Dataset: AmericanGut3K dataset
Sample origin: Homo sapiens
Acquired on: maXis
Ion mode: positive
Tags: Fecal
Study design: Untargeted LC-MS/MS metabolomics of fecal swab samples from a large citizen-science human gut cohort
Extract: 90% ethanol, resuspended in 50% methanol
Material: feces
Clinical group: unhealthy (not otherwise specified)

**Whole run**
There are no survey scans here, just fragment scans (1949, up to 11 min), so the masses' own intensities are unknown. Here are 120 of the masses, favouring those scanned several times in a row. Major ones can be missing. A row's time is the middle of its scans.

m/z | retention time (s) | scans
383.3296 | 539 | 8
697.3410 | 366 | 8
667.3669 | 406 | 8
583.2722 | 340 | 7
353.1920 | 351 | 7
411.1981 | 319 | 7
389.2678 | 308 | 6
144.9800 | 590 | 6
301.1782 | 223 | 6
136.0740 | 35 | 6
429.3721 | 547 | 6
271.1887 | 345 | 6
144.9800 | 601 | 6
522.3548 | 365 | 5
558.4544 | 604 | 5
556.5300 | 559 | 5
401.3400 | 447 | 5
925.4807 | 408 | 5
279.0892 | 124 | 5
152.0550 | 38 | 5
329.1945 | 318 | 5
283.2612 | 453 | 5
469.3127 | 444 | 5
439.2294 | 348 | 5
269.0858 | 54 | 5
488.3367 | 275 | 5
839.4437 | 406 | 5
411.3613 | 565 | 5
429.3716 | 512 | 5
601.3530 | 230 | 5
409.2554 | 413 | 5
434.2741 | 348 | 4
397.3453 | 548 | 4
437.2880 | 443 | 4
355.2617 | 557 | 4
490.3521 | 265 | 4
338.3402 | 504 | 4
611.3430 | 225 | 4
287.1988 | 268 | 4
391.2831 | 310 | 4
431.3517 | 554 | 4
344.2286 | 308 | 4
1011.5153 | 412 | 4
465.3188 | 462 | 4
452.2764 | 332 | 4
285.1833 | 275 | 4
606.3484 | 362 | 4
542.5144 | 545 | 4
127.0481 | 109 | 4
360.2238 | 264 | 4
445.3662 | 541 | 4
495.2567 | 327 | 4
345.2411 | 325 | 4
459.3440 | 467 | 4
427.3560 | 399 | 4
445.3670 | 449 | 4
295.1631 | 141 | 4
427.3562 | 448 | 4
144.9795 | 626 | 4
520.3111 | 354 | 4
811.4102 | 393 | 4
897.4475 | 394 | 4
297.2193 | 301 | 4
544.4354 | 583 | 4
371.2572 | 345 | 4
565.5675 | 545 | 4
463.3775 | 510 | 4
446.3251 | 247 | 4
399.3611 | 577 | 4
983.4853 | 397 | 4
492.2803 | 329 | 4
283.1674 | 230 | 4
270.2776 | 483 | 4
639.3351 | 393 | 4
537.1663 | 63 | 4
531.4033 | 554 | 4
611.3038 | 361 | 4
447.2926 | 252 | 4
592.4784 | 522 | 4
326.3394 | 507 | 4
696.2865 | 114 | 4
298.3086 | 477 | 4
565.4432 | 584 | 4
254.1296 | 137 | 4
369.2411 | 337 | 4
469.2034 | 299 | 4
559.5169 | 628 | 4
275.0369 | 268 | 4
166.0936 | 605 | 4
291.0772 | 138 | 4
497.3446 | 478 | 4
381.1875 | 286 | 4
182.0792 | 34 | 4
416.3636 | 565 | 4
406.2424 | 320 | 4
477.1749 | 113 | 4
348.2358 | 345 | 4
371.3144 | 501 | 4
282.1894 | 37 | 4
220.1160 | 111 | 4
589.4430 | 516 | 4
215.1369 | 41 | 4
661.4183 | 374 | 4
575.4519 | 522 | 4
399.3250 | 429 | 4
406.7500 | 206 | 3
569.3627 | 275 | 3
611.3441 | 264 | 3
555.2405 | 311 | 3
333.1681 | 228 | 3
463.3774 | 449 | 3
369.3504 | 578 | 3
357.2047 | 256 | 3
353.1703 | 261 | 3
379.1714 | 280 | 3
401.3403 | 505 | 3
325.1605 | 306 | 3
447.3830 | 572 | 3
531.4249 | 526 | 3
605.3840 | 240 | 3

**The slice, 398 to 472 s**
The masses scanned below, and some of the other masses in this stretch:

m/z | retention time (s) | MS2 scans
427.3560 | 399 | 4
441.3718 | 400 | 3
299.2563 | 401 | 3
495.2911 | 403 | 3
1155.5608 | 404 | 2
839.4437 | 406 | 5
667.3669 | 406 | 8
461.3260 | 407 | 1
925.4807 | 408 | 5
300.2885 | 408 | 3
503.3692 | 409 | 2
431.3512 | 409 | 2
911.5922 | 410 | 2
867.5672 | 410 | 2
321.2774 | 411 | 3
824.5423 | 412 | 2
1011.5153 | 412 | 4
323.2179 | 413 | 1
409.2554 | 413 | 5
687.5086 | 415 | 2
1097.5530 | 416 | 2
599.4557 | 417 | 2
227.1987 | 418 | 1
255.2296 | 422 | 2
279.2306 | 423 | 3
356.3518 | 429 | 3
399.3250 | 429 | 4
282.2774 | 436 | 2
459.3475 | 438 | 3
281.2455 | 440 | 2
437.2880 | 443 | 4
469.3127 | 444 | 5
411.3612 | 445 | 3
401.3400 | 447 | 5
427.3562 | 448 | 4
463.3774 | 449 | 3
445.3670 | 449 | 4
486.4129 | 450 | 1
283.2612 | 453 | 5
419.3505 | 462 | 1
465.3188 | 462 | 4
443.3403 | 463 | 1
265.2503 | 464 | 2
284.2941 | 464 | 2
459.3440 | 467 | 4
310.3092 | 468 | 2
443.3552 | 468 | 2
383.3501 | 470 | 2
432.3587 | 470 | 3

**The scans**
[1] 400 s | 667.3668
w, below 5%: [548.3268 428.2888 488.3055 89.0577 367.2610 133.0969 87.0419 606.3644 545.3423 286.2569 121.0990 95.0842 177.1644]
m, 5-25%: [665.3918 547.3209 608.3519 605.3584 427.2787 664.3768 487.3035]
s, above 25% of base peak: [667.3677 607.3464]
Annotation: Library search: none. No formula scored well. Precursor loses C2H4O2 to 607.3464, C6H12O6 to 487.3035. By mass alone: 95.0842 C7H11+, 89.0577 C4H9O2+, 87.0419 C4H7O2+.

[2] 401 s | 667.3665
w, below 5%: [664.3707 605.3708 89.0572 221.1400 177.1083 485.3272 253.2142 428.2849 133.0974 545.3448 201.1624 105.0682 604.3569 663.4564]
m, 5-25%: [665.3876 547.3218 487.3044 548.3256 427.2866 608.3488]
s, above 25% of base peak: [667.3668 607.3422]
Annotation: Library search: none. No formula scored well. Precursor loses C2H4O2 to 607.3422, C6H12O6 to 487.3044.

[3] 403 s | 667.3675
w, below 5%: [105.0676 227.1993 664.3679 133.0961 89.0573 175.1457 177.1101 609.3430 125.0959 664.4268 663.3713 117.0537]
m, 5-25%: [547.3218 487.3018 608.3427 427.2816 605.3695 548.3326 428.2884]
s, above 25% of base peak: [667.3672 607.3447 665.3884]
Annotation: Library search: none. No formula scored well. Precursor loses C2H4O2 to 607.3447, C6H12O6 to 487.3018. By mass alone: 117.0537 C5H9O3+, 89.0573 C4H9O2+.

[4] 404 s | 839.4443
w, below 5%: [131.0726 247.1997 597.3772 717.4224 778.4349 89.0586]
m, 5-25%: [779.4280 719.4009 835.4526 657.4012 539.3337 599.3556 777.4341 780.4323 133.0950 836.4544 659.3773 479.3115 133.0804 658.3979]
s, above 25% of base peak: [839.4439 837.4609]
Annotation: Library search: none. No formula scored well. Precursor loses C6H12O6 to 659.3773. By mass alone: 133.0950 C5H13N2O2+, 89.0586 C4H9O2+.

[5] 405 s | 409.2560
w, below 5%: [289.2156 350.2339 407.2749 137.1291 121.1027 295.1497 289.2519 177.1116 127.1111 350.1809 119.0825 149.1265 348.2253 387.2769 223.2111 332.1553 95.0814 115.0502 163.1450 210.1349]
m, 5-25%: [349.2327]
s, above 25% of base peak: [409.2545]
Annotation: Tentative composition C21H38NaO6+. This scan alone may not settle the call.
Fragment ions:
- 409.2545 C21H38NaO6+ precursor
- 295.1497 C14H24NaO5+
- 127.1111 C8H15O+

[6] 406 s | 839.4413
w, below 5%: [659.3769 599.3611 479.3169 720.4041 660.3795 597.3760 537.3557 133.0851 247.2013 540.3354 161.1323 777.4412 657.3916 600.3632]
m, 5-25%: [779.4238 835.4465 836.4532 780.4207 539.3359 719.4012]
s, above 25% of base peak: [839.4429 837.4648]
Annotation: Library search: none. No formula scored well. Precursor loses C6H12O6 to 659.3769.

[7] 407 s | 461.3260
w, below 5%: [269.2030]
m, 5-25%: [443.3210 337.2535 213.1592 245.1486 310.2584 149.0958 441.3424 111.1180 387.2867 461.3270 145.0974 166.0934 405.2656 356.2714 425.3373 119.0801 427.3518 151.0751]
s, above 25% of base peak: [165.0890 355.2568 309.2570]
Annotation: [M+H]+ of C28H44O5; a weak lead is CC(CCC(=O)OCC=CCO)C1CCC2C3CCC4CC(O)CCC4(C)C3CC(=O)C12C or something close to it. This scan alone may not settle the call.
Fragment ions:
- 387.2867 C25H39O3+ (C3H6O2 lost)
- 355.2568 C24H35O2+
- 165.0890 C10H13O2+

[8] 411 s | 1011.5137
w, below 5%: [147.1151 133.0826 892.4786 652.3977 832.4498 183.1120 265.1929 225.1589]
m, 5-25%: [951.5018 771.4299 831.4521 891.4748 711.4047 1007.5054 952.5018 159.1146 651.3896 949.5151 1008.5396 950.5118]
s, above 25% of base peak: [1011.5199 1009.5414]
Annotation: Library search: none. No formula scored well. Precursor loses C6H12O6 to 831.4521. By mass alone: 159.1146 C12H15+, 147.1151 C11H15+.

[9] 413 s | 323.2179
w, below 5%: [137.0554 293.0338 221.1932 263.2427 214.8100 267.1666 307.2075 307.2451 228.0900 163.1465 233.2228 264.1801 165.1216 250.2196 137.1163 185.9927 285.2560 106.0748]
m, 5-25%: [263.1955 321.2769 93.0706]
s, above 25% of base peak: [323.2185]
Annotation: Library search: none. No formula scored well. Precursor loses C2H4O2 to 263.1955. By mass alone: 163.1465 C12H19+.

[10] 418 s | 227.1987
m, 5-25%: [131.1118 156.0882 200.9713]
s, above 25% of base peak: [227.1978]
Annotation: Tentative composition C14H27O2+.

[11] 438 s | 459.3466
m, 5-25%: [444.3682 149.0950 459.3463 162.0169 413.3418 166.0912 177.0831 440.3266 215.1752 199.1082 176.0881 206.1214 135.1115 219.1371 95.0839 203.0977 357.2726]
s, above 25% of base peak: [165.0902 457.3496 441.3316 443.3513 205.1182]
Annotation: Ion formula C29H47O4+; adduct and structure open. This scan alone may not settle the call.
Fragment ions:
- 459.3463 C29H47O4+ precursor
- 441.3316 C29H45O3+ (H2O lost)
- 357.2726 C24H37O2+
- 219.1371 C14H19O2+
- 215.1752 C16H23+
- 205.1182 C13H17O2+
- 199.1082 C14H15O+
- 165.0902 C10H13O2+
- 149.0950 C10H13O+
- 95.0839 C7H11+

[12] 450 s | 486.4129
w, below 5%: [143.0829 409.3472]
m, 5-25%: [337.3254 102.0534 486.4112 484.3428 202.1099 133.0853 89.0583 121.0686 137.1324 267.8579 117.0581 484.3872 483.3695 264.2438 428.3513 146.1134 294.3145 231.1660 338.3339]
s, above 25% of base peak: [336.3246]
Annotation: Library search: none. Formula candidates: C28H56NO5+ 0.38. By mass alone: 102.0534 C4H8NO2+, 89.0583 C4H9O2+.

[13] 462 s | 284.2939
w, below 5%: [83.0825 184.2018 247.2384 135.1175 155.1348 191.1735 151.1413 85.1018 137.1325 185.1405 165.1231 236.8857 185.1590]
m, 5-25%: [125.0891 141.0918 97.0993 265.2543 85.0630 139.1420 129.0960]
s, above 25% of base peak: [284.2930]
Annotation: Tentative composition C18H38NO+.

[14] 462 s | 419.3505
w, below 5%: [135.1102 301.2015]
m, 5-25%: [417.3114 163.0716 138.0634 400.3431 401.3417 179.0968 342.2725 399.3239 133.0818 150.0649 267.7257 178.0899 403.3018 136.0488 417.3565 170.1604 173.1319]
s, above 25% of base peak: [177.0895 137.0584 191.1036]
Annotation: Likely formula C27H46O3 ([M+H]+, ion C27H47O3+).
Fragment ions:
- 191.1036 C12H15O2+
- 177.0895 C11H13O2+
- 137.0584 C8H9O2+
Structure candidates for C27H46O3 [M+H]+, most likely first:
- 15% Cc1cc(O)cc2c1OC(C)(CCCC(C)CCCC(C)CCCC(C)CO)CC2
- 85% none of these

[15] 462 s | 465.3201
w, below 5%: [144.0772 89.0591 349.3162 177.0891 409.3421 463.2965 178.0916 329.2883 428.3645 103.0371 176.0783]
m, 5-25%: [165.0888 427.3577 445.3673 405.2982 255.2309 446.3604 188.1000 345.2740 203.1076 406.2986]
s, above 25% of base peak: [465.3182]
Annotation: Tentative composition C27H45O6+. This scan alone may not settle the call.

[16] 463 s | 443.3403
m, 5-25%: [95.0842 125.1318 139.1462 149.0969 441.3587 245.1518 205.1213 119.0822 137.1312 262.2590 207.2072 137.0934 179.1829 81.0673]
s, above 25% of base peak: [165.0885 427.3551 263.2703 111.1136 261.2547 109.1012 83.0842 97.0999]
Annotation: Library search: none. No formula scored well. By mass alone: 139.1462 C10H19+, 137.1312 C10H17+, 125.1318 C9H17+, 109.1012 C8H13+, 97.0999 C7H13+, 95.0842 C7H11+, 83.0842 C6H11+.

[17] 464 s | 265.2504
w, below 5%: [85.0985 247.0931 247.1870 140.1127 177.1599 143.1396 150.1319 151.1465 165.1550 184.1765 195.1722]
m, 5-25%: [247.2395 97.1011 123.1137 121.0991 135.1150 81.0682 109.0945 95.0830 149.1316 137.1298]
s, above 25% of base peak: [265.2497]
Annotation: Likely formula C18H34O2 ([M+H-H2O]+, ion C18H33O+).
Fragment ions:
- 265.2497 C18H33O+ precursor
- 247.2395 C18H31+ (H2O lost)
- 195.1722 C13H23O+ (C5H10 lost)
- 151.1465 C11H19+
- 149.1316 C11H17+
- 137.1298 C10H17+
- 135.1150 C10H15+
- 121.0991 C9H13+
- 97.1011 C7H13+
- 81.0682 C6H9+

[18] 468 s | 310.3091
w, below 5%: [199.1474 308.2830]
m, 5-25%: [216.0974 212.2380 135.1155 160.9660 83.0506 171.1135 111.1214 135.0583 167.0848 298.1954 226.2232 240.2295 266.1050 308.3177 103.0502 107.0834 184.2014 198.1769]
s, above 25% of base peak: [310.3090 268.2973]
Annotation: Ion formula C20H40NO+; adduct and structure open. This scan alone may not settle the call.

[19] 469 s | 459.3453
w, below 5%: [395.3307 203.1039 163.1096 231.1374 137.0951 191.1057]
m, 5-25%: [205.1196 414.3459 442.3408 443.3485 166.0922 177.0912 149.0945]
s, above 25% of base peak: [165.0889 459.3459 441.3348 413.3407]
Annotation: Likely formula C29H46O4 ([M+H]+, ion C29H47O4+). Likely class: Prenol lipids.
Fragment ions:
- 459.3459 C29H47O4+ precursor
- 205.1196 C13H17O2+
- 203.1039 C13H15O2+
- 165.0889 C10H13O2+
- 163.1096 C11H15O+
- 149.0945 C10H13O+
Structure candidates for C29H46O4 [M+H]+, most likely first:
- 14% CC(=CCCC(C)CCCC(C)CCCC1(C)CCc2c(C)c(O)c(C)c(C)c2O1)C(=O)O (in silico)
- 10% Cc1c(C)c2c(c(C=O)c1O)CCC(C)(C(=O)CCC(C)CCCC(C)CCCC(C)C)O2
- 76% none of these

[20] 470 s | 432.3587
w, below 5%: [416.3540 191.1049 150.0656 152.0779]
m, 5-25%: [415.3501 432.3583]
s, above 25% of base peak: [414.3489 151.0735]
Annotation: Tentative composition C26H46N3O2+. This scan alone may not settle the call.

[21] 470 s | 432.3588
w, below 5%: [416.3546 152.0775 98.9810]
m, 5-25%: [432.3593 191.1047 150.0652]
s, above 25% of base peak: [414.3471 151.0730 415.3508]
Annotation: Tentative composition C26H46N3O2+. This scan alone may not settle the call.

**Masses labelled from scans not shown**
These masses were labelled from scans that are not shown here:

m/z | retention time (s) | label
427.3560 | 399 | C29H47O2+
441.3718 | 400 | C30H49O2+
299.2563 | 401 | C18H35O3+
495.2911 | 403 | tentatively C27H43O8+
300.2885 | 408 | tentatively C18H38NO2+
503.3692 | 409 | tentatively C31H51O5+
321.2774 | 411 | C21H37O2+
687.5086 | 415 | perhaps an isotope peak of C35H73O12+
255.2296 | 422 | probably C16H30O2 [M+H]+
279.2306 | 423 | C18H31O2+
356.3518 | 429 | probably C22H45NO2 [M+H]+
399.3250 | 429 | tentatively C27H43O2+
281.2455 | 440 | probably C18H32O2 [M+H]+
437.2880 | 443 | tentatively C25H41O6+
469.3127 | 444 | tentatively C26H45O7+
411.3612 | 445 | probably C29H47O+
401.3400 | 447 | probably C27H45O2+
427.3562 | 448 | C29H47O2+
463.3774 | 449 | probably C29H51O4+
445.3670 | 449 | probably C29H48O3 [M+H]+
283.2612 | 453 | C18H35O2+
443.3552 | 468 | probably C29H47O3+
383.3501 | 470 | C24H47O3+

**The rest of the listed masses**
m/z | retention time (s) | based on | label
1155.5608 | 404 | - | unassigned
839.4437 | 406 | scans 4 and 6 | unassigned
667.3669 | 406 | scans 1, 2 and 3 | unassigned
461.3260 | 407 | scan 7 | tentatively CC(CCC(=O)OCC=CCO)C1CCC2C3CCC4CC(O)CCC4(C)C3CC(=O)C12C or an isomer, C28H44O5 [M+H]+
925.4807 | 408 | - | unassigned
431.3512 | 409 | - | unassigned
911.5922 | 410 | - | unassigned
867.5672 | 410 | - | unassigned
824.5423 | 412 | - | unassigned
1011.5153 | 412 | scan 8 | unassigned
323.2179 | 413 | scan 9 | unassigned
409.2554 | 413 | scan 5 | tentatively C21H38NaO6+
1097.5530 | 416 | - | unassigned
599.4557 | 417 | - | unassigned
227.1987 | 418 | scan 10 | tentatively C14H27O2+
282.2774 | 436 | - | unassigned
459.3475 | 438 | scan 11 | probably C29H47O4+
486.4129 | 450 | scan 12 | unassigned
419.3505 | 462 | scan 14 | probably C27H46O3 [M+H]+
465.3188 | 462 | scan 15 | tentatively C27H45O6+
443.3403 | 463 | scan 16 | unassigned
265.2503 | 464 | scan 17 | probably C18H34O2 [M+H-H2O]+
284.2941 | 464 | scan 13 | tentatively C18H38NO+
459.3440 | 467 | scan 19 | probably C29H46O4 [M+H]+
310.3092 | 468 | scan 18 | probably C20H40NO+
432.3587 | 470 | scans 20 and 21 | tentatively C26H46N3O2+